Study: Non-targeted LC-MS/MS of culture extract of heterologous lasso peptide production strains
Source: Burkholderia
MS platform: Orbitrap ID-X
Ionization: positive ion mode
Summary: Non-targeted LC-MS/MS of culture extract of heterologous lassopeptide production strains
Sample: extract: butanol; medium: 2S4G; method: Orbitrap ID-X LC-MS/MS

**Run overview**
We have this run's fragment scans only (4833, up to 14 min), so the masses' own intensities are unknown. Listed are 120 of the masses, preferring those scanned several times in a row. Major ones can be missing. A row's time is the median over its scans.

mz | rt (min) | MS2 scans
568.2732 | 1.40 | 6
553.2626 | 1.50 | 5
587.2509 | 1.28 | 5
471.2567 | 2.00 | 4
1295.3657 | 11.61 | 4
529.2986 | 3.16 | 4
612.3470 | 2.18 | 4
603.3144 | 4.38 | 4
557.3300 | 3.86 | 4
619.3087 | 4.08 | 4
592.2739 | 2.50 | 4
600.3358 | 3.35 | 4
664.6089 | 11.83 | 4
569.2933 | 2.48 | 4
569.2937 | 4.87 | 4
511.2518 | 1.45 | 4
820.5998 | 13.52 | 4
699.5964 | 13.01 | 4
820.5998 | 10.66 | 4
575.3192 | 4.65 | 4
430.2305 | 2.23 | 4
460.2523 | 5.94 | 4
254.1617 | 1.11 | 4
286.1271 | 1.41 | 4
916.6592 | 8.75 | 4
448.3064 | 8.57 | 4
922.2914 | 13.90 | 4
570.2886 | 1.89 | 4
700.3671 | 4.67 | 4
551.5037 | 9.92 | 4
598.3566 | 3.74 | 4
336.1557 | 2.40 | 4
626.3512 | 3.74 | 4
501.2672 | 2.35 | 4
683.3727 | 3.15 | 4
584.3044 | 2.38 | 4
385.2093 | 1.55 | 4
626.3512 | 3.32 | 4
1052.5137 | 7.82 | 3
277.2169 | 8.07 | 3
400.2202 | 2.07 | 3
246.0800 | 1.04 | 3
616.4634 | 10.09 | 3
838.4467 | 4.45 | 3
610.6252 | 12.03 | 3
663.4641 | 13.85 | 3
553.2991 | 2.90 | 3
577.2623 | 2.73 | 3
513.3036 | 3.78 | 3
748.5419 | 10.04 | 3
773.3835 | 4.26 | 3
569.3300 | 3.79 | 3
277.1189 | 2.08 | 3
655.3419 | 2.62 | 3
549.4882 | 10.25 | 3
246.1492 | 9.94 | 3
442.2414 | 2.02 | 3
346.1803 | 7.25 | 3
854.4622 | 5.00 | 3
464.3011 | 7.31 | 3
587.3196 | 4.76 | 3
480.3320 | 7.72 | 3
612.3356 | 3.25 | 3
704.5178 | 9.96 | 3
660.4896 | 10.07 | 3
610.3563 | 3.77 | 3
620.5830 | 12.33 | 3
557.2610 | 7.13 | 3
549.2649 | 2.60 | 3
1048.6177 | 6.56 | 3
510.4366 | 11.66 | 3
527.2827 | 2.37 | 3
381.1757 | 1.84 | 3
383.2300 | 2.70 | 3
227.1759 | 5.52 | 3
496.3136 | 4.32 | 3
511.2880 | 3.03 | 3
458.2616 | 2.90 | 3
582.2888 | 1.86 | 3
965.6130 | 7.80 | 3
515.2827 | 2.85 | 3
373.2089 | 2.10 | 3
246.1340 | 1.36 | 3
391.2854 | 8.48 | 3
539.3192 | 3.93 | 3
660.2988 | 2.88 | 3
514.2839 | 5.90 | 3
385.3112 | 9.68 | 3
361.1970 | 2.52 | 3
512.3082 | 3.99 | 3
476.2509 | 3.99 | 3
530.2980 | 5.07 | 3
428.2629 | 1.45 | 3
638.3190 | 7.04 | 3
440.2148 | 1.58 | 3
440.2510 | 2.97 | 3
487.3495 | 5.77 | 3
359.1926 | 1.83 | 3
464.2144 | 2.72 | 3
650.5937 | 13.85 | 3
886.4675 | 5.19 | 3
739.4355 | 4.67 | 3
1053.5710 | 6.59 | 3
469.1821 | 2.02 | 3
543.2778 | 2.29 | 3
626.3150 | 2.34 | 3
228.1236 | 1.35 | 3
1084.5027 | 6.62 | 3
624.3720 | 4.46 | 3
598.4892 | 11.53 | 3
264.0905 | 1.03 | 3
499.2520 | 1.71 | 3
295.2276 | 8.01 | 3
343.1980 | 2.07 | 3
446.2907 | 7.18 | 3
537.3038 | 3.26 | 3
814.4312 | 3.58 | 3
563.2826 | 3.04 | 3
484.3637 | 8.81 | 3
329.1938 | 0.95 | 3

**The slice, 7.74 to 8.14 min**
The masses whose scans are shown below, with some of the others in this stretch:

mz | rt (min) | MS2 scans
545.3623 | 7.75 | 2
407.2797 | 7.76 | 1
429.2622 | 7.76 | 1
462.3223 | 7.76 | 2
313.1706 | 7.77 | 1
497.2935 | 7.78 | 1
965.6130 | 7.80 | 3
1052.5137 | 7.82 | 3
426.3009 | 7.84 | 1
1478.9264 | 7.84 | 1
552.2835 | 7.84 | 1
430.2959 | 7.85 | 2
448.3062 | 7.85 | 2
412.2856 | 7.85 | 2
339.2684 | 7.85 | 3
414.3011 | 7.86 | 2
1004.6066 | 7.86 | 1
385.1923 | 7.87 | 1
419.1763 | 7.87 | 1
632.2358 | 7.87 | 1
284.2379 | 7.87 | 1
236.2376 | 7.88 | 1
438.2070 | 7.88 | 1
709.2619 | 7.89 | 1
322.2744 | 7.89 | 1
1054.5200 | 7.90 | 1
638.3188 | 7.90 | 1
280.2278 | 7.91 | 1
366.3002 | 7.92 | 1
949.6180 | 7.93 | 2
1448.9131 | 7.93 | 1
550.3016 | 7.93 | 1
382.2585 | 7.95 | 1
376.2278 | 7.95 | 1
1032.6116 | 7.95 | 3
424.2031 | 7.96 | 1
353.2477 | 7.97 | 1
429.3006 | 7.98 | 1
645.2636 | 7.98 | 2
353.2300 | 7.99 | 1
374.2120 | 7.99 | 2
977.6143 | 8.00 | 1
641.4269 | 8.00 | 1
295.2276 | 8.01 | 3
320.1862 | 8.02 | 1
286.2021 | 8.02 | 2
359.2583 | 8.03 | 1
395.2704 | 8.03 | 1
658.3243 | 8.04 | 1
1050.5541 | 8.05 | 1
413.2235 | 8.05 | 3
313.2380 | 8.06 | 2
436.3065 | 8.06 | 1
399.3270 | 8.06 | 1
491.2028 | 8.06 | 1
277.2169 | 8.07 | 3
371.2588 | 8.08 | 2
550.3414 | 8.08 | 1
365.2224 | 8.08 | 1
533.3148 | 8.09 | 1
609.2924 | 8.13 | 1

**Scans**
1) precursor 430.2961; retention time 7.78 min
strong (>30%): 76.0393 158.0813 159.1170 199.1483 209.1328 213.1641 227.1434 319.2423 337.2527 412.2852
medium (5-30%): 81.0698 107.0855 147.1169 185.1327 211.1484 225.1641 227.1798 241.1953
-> Ion formula C26H40NO4+; adduct and structure open. Likely class: Steroids and steroid derivatives.
Peak formulas, by exact mass: 76.0393 C2H6NO2+ | 81.0698 C6H9+ | 107.0855 C8H11+ | 147.1169 C11H15+ | 158.0813 C7H12NO3+ | 159.1170 C12H15+ | 185.1327 C14H17+ | 199.1483 C15H19+ | 209.1328 C16H17+ | 211.1484 C16H19+ | 213.1641 C16H21+ | 225.1641 C17H21+ | 227.1434 C16H19O+ | 227.1798 C17H23+ | 241.1953 C18H25+ | 319.2423 C24H31+ | 337.2527 C24H33O+ | 412.2852 C26H38NO3+

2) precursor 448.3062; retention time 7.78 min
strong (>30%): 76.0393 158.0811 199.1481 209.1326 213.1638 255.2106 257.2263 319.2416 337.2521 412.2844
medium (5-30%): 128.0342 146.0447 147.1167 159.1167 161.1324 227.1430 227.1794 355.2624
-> Ion formula C26H42NO5+; adduct and structure open.
Peak formulas, by exact mass: 76.0393 C2H6NO2+ | 128.0342 C5H6NO3+ | 146.0447 C5H8NO4+ | 147.1167 C11H15+ | 158.0811 C7H12NO3+ | 159.1167 C12H15+ | 161.1324 C12H17+ | 199.1481 C15H19+ | 209.1326 C16H17+ | 213.1638 C16H21+ | 227.1430 C16H19O+ | 227.1794 C17H23+ | 255.2106 C19H27+ | 257.2263 C19H29+ | 319.2416 C24H31+ | 337.2521 C24H33O+ | 355.2624 C24H35O2+ | 412.2844 C26H38NO3+

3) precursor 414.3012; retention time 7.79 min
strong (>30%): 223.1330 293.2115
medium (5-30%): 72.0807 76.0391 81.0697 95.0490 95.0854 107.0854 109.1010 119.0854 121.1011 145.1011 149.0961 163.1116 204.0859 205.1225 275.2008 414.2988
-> Tentative composition C26H40NO3+.
Peak formulas, by exact mass: 72.0807 C4H10N+ | 76.0391 C2H6NO2+ | 81.0697 C6H9+ | 95.0490 C6H7O+ | 95.0854 C7H11+ | 107.0854 C8H11+ | 109.1010 C8H13+ | 119.0854 C9H11+ | 121.1011 C9H13+ | 145.1011 C11H13+ | 149.0961 C10H13O+ | 163.1116 C11H15O+ | 205.1225 C13H17O2+ | 223.1330 C13H19O3+ | 275.2008 C18H27O2+ | 293.2115 C18H29O3+ | 414.2988 C26H40NO3+ (precursor)

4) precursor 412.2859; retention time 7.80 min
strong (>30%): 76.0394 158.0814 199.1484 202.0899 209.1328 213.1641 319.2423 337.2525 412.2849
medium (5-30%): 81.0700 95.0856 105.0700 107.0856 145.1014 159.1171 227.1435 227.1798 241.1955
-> Ion C26H38NO3+, likely [M+H-2H2O]+ of C26H41NO5; structure open.
Peak formulas, by exact mass: 76.0394 C2H6NO2+ | 81.0700 C6H9+ | 95.0856 C7H11+ | 105.0700 C8H9+ | 107.0856 C8H11+ | 145.1014 C11H13+ | 158.0814 C7H12NO3+ | 159.1171 C12H15+ | 199.1484 C15H19+ | 209.1328 C16H17+ | 213.1641 C16H21+ | 227.1435 C16H19O+ | 227.1798 C17H23+ | 241.1955 C18H25+ | 319.2423 C24H31+ | 337.2525 C24H33O+ | 412.2849 C26H38NO3+ (precursor)

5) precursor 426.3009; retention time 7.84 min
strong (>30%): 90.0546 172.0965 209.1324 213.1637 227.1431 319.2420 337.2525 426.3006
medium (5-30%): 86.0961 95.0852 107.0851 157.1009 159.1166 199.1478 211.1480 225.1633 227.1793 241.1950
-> Level 3: related to the [M+H-2H2O]+ ion of Ala-DCA, CC(NC(=O)CCC(C)C1CCC2C3CCC4CC(O)CCC4(C)C3CC(O)C12C)C(=O)O, with -H2 (-2.0157 Da). Ion formula C27H40NO3+. The scaffold is a hypothesis.
Peak formulas, by exact mass: 90.0546 C3H8NO2+ | 95.0852 C7H11+ | 107.0851 C8H11+ | 157.1009 C12H13+ | 159.1166 C12H15+ | 172.0965 C8H14NO3+ | 199.1478 C15H19+ | 209.1324 C16H17+ | 211.1480 C16H19+ | 213.1637 C16H21+ | 225.1633 C17H21+ | 227.1431 C16H19O+ | 227.1793 C17H23+ | 241.1950 C18H25+ | 319.2420 C24H31+ | 337.2525 C24H33O+ | 426.3006 C27H40NO3+ (precursor)

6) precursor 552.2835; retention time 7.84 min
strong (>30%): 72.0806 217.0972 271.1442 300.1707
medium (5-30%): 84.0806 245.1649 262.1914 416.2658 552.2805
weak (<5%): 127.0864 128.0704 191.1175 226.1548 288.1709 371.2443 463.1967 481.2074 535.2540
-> Ion C29H38N5O6+, likely [M+H]+ of C29H37N5O6; structure open.
Peak formulas, by exact mass: 72.0806 C4H10N+ | 84.0806 C5H10N+ | 217.0972 C12H13N2O2+ | 245.1649 C15H21N2O+ | 262.1914 C15H24N3O+ | 271.1442 C16H19N2O2+ | 300.1707 C17H22N3O2+ | 416.2658 C22H34N5O3+ | 481.2074 C25H29N4O6+ | 535.2540 C29H35N4O6+ | 552.2805 C29H38N5O6+ (precursor)

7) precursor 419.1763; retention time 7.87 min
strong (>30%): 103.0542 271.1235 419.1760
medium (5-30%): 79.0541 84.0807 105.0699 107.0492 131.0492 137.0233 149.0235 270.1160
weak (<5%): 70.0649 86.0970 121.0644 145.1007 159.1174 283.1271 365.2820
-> Small ions: 107.0492 C7H7O+, 105.0699 C8H9+, 103.0542 C8H7+, 84.0807 C5H10N+, 79.0541 C6H7+. Often a marker: 84.0807 (lysine or pipecolate immonium); isomers are possible.

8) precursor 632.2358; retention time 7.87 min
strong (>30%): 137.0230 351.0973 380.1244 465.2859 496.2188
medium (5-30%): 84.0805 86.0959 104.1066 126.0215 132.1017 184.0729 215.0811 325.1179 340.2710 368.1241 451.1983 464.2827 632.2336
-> Small ions: 132.1017 C6H14NO2+, 104.1066 C5H14NO+, 86.0959 C5H12N+, 84.0805 C5H10N+. Often a marker: 84.0805 (lysine or pipecolate immonium); isomers are possible.

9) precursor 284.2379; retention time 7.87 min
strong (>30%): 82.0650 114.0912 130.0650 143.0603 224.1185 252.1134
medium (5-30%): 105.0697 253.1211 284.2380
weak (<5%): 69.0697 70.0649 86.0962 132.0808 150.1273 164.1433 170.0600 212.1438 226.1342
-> Small ions: 130.0650 C9H8N+, 105.0697 C8H9+, 82.0650 C5H8N+. Often a marker: 130.0650 (indole methylene); isomers are possible.

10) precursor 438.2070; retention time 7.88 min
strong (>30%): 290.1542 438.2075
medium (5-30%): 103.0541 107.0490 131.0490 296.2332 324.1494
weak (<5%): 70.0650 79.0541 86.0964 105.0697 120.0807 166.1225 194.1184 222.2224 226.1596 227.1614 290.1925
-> Small ions: 166.1225 C10H16NO+, 107.0490 C7H7O+, 103.0541 C8H7+, 79.0541 C6H7+. Ranked ion formulas (unconfirmed): C21H32N3O5S+ 0.18.

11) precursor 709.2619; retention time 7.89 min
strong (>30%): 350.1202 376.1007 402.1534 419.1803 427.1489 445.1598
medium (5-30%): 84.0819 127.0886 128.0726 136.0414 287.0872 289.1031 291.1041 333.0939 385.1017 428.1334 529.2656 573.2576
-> Ranked ion formulas (unconfirmed): C36H41N2O13+ 0.10.

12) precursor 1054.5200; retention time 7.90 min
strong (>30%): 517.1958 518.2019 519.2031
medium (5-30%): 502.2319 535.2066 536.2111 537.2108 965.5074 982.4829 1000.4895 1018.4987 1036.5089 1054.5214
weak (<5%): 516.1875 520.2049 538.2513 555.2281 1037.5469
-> Losses from the precursor: H2O to 1036.5089, 2 H2O to 1018.4987, 3 H2O to 1000.4895.

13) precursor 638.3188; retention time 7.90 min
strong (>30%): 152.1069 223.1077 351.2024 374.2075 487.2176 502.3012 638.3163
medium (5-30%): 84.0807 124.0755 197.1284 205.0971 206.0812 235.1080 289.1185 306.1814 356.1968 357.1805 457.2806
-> Ion C33H44N5O8+, likely [M+H]+ of C33H43N5O8; structure open.
Peak formulas, by exact mass: 84.0807 C5H10N+ | 124.0755 C7H10NO+ | 152.1069 C9H14NO+ | 197.1284 C10H17N2O2+ | 205.0971 C11H13N2O2+ | 206.0812 C11H12NO3+ | 223.1077 C11H15N2O3+ | 235.1080 C12H15N2O3+ | 289.1185 C15H17N2O4+ | 306.1814 C16H24N3O3+ | 356.1968 C20H26N3O3+ | 357.1805 C20H25N2O4+ | 374.2075 C20H28N3O4+ | 487.2176 C24H31N4O7+ | 502.3012 C26H40N5O5+ | 638.3163 C33H44N5O8+ (precursor)

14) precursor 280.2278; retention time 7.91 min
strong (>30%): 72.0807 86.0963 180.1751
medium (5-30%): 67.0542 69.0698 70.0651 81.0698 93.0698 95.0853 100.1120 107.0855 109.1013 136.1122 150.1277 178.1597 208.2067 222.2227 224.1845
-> Tentative composition C17H30NO2+.
Peak formulas, by exact mass: 67.0542 C5H7+ | 69.0698 C5H9+ | 70.0651 C4H8N+ | 72.0807 C4H10N+ | 81.0698 C6H9+ | 86.0963 C5H12N+ | 93.0698 C7H9+ | 95.0853 C7H11+ | 100.1120 C6H14N+ | 107.0855 C8H11+ | 109.1013 C8H13+ | 136.1122 C9H14N+ | 150.1277 C10H16N+ | 178.1597 C12H20N+ | 180.1751 C12H22N+ | 208.2067 C14H26N+ | 222.2227 C15H28N+

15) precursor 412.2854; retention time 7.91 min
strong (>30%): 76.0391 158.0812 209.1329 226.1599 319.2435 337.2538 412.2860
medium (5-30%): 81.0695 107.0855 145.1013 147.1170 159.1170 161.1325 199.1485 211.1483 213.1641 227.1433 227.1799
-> Ion formula C26H38NO3+; adduct and structure open. Likely class: Steroids and steroid derivatives.
Peak formulas, by exact mass: 76.0391 C2H6NO2+ | 81.0695 C6H9+ | 107.0855 C8H11+ | 145.1013 C11H13+ | 147.1170 C11H15+ | 158.0812 C7H12NO3+ | 159.1170 C12H15+ | 161.1325 C12H17+ | 199.1485 C15H19+ | 209.1329 C16H17+ | 211.1483 C16H19+ | 213.1641 C16H21+ | 226.1599 C16H20N+ | 227.1433 C16H19O+ | 227.1799 C17H23+ | 319.2435 C24H31+ | 337.2538 C24H33O+ | 412.2860 C26H38NO3+ (precursor)

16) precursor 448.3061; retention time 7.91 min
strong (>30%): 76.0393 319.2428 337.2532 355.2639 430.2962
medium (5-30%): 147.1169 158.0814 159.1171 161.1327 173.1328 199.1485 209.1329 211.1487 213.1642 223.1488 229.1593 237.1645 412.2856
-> glycocholic acid, CC(CCC(=O)NCC(=O)O)C1CCC2C3C(O)CC4CC(O)CCC4(C)C3CC(O)C12C or a close isomer (C26H43NO6, [M+H-H2O]+).
Candidates for C26H43NO6 [M+H-H2O]+, with the chance of each: glycocholic acid, CC(CCC(=O)NCC(=O)O)C1CCC2C3C(O)CC4CC(O)CCC4(C)C3CC(O)C12C 0.34 | CC(CCC(=O)NCC(=O)O)C1CCC2C3(O)CCC4CC(O)CCC4(C)C3CC(O)C12C 0.05 | not listed 0.61
Peak formulas, by exact mass: 76.0393 C2H6NO2+ | 147.1169 C11H15+ | 158.0814 C7H12NO3+ | 159.1171 C12H15+ | 161.1327 C12H17+ | 173.1328 C13H17+ | 199.1485 C15H19+ | 209.1329 C16H17+ | 211.1487 C16H19+ | 213.1642 C16H21+ | 223.1488 C17H19+ | 229.1593 C16H21O+ | 237.1645 C18H21+ | 319.2428 C24H31+ | 337.2532 C24H33O+ | 355.2639 C24H35O2+ | 412.2856 C26H38NO3+ | 430.2962 C26H40NO4+

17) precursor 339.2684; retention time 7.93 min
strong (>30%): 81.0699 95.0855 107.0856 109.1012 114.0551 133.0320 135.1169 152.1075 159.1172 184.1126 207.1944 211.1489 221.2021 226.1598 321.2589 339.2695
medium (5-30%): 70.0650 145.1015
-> Small ions: 159.1172 C12H15+, 145.1015 C11H13+, 135.1169 C10H15+, 114.0551 C5H8NO2+, 109.1012 C8H13+, 107.0856 C8H11+, 95.0855 C7H11+, 81.0699 C6H9+, 70.0650 C4H8N+. Often a marker: 70.0650 (proline immonium); isomers are possible.

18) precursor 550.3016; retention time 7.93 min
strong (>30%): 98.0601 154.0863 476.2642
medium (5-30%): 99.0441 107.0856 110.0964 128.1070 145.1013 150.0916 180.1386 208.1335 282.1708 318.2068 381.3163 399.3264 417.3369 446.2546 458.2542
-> Ion C29H44NO9+, likely [M+H]+ of C29H43NO9; structure open.
Candidates for C29H43NO9 [M+H]+, with the chance of each: COC(=O)CC1CC2(CO2)C(O)C(C=CC(C)=CCC2OC(C)C(NC(=O)C=CC(C)OC(C)=O)CC2C)O1 0.12 | CCC(=O)OC(C)C=CC(=O)NC1CC(C)C(CC=C(C)C=CC2OC(CC(=O)O)CC3(CO3)C2O)OC1C (in silico) 0.08 | COC1CC2(CO2)C(OC(C)=O)C(C=CC(C)=CCC2OC(C)C(NC(=O)C=CC(C)OC(C)=O)CC2C)O1 0.04 | not listed 0.76
Peak formulas, by exact mass: 98.0601 C5H8NO+ | 99.0441 C5H7O2+ | 107.0856 C8H11+ | 110.0964 C7H12N+ | 128.1070 C7H14NO+ | 145.1013 C11H13+ | 150.0916 C9H12NO+ | 154.0863 C8H12NO2+ | 180.1386 C11H18NO+ | 208.1335 C12H18NO2+ | 282.1708 C15H24NO4+ | 318.2068 C19H28NO3+ | 381.3163 C27H41O+ | 399.3264 C27H43O2+ | 446.2546 C25H36NO6+ | 458.2542 C26H36NO6+ | 476.2642 C26H38NO7+

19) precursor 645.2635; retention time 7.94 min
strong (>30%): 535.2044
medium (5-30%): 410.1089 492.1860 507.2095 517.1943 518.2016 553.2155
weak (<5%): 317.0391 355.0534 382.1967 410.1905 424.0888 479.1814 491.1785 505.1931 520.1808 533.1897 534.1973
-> Ranked ion formulas (unconfirmed): C30H42N2NaO12+ 0.15.

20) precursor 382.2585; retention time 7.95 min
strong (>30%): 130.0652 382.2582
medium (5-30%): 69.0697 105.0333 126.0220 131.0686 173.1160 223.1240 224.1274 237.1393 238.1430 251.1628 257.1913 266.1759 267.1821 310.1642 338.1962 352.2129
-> Tentative composition C21H36NO5+. A better scan would help confirm this.
Peak formulas, by exact mass: 69.0697 C5H9+ | 105.0333 C7H5O+ | 130.0652 C9H8N+ | 224.1274 C12H18NO3+ | 238.1430 C13H20NO3+ | 266.1759 C15H24NO3+ | 267.1821 C15H25NO3+• | 310.1642 C16H24NO5+ | 338.1962 C18H28NO5+ | 352.2129 C19H30NO5+ | 382.2582 C21H36NO5+ (precursor)

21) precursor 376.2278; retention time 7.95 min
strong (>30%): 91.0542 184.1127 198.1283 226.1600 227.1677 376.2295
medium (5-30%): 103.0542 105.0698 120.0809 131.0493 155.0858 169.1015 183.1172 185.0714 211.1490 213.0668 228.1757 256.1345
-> Ion C25H30NO2+, likely [M+H]+ of C25H29NO2; structure open.
Peak formulas, by exact mass: 91.0542 C7H7+ | 103.0542 C8H7+ | 105.0698 C8H9+ | 120.0809 C8H10N+ | 131.0493 C9H7O+ | 155.0858 C12H11+ | 169.1015 C13H13+ | 183.1172 C14H15+ | 184.1127 C13H14N+ | 198.1283 C14H16N+ | 211.1490 C16H19+ | 226.1600 C16H20N+ | 227.1677 C16H21N+• | 228.1757 C16H22N+ | 376.2295 C25H30NO2+ (precursor)

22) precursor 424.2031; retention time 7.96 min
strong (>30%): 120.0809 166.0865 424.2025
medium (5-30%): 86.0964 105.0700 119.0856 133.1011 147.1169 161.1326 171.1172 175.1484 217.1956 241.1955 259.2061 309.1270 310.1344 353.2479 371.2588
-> Small ions: 171.1172 C13H15+, 166.0865 C9H12NO2+, 161.1326 C12H17+, 147.1169 C11H15+, 133.1011 C10H13+, 120.0809 C8H10N+, 119.0856 C9H11+, 105.0700 C8H9+, 86.0964 C5H12N+. Often a marker: 120.0809 (phenylalanine immonium); isomers are possible.

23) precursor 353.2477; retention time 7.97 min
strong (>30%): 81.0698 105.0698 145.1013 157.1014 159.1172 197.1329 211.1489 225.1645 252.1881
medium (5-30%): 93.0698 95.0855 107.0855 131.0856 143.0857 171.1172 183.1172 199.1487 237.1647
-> Ion formula C24H33O2+; adduct and structure open.
Peak formulas, by exact mass: 81.0698 C6H9+ | 93.0698 C7H9+ | 95.0855 C7H11+ | 105.0698 C8H9+ | 107.0855 C8H11+ | 131.0856 C10H11+ | 143.0857 C11H11+ | 145.1013 C11H13+ | 157.1014 C12H13+ | 159.1172 C12H15+ | 171.1172 C13H15+ | 183.1172 C14H15+ | 197.1329 C15H17+ | 199.1487 C15H19+ | 211.1489 C16H19+ | 225.1645 C17H21+ | 237.1647 C18H21+ | 252.1881 C19H24+•

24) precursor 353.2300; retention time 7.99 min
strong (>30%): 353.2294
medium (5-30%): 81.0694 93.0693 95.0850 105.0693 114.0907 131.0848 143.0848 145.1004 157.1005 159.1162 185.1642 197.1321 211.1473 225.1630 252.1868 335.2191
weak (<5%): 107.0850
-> Losses from the precursor: H2O to 335.2191. Small ions: 107.0850 C8H11+, 95.0850 C7H11+, 93.0693 C7H9+, 81.0694 C6H9+.

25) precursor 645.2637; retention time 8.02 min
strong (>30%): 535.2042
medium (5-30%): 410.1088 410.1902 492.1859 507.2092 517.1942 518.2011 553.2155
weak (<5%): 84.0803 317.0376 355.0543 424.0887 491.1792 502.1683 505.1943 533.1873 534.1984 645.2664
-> Ranked ion formulas (unconfirmed): C30H42N2NaO12+ 0.12.

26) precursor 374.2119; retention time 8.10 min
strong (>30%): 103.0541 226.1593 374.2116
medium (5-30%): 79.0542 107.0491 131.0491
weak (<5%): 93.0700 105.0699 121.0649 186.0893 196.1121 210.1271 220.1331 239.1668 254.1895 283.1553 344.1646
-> Ion formula C25H28NO2+; adduct and structure open.
Peak formulas, by exact mass: 79.0542 C6H7+ | 103.0541 C8H7+ | 105.0699 C8H9+ | 107.0491 C7H7O+ | 121.0649 C8H9O+ | 131.0491 C9H7O+ | 226.1593 C16H20N+ | 374.2116 C25H28NO2+ (precursor)

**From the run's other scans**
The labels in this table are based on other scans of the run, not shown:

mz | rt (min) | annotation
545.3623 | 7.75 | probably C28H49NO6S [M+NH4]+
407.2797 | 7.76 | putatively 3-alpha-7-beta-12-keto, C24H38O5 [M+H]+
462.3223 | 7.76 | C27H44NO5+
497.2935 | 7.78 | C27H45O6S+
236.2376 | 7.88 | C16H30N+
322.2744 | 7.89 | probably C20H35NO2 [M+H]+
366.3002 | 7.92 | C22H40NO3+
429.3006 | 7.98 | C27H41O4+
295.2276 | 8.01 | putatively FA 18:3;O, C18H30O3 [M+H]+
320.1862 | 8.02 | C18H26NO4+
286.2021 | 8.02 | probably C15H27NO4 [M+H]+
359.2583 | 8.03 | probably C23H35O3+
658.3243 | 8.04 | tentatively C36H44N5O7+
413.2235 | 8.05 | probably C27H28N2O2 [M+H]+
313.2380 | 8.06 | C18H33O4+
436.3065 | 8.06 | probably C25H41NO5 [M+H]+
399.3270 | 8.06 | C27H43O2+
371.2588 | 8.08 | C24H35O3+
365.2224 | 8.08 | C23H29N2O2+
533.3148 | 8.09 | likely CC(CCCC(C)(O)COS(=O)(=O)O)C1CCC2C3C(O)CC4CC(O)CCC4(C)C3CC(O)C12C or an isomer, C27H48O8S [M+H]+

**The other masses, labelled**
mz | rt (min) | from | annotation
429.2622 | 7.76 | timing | probably [M+Na]+ of the molecule that gives 407.2797 (putatively 3-alpha-7-beta-12-keto)
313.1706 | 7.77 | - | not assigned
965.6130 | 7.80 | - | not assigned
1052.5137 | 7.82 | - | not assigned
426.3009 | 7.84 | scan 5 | C27H40NO3+
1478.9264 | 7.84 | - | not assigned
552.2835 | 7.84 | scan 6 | probably C29H37N5O6 [M+H]+
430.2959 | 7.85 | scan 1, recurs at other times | C26H40NO4+ (perhaps background, or a peak's tail)
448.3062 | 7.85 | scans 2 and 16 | glycocholic acid or an isomer, C26H43NO6 [M+H-H2O]+
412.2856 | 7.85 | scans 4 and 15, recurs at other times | probably C26H41NO5 [M+H-2H2O]+ (perhaps background, or a peak's tail)
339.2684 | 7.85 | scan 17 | not assigned
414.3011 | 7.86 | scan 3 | tentatively C26H40NO3+
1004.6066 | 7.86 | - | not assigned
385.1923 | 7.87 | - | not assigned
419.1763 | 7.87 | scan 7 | not assigned
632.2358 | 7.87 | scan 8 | not assigned
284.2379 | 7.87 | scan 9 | not assigned
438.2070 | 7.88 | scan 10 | not assigned
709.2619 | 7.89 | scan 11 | not assigned
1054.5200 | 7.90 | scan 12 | not assigned
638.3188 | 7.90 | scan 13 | probably C33H43N5O8 [M+H]+
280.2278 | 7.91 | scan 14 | tentatively C17H30NO2+
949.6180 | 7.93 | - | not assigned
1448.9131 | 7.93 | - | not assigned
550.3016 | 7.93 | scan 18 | probably C29H43NO9 [M+H]+
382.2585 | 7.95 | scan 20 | tentatively C21H36NO5+
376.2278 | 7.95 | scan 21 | probably C25H29NO2 [M+H]+
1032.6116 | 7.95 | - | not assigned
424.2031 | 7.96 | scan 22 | not assigned
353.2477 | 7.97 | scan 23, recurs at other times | C24H33O2+ (perhaps background, or a peak's tail)
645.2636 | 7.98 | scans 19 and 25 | not assigned
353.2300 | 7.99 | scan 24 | not assigned
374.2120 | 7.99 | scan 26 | C25H28NO2+
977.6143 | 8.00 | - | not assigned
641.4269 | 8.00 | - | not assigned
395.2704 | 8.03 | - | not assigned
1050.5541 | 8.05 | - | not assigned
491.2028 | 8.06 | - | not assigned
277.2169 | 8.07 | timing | probably [M+H-H2O]+ of the molecule that gives 295.2276 (putatively FA 18:3;O)
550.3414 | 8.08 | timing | probably [M+NH4]+ of the molecule that gives 533.3148 (C27H48O8S)
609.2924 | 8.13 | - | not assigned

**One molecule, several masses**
- At 7.76 min, 2 masses probably come from one molecule, putatively 3-alpha-7-beta-12-keto (C24H38O5): 407.2797 [M+H]+ and 429.2622 [M+Na]+.
- At 8.01 min, 2 masses probably come from one molecule, putatively FA 18:3;O (C18H30O3): 295.2276 [M+H]+ and 277.2169 [M+H-H2O]+.
- At 8.09 min, 2 masses probably come from one molecule, likely CC(CCCC(C)(O)COS(=O)(=O)O)C1CCC2C3C(O)CC4CC(O)CCC4(C)C3CC(O)C12C or an isomer (C27H48O8S): 533.3148 [M+H]+ and 550.3414 [M+NH4]+.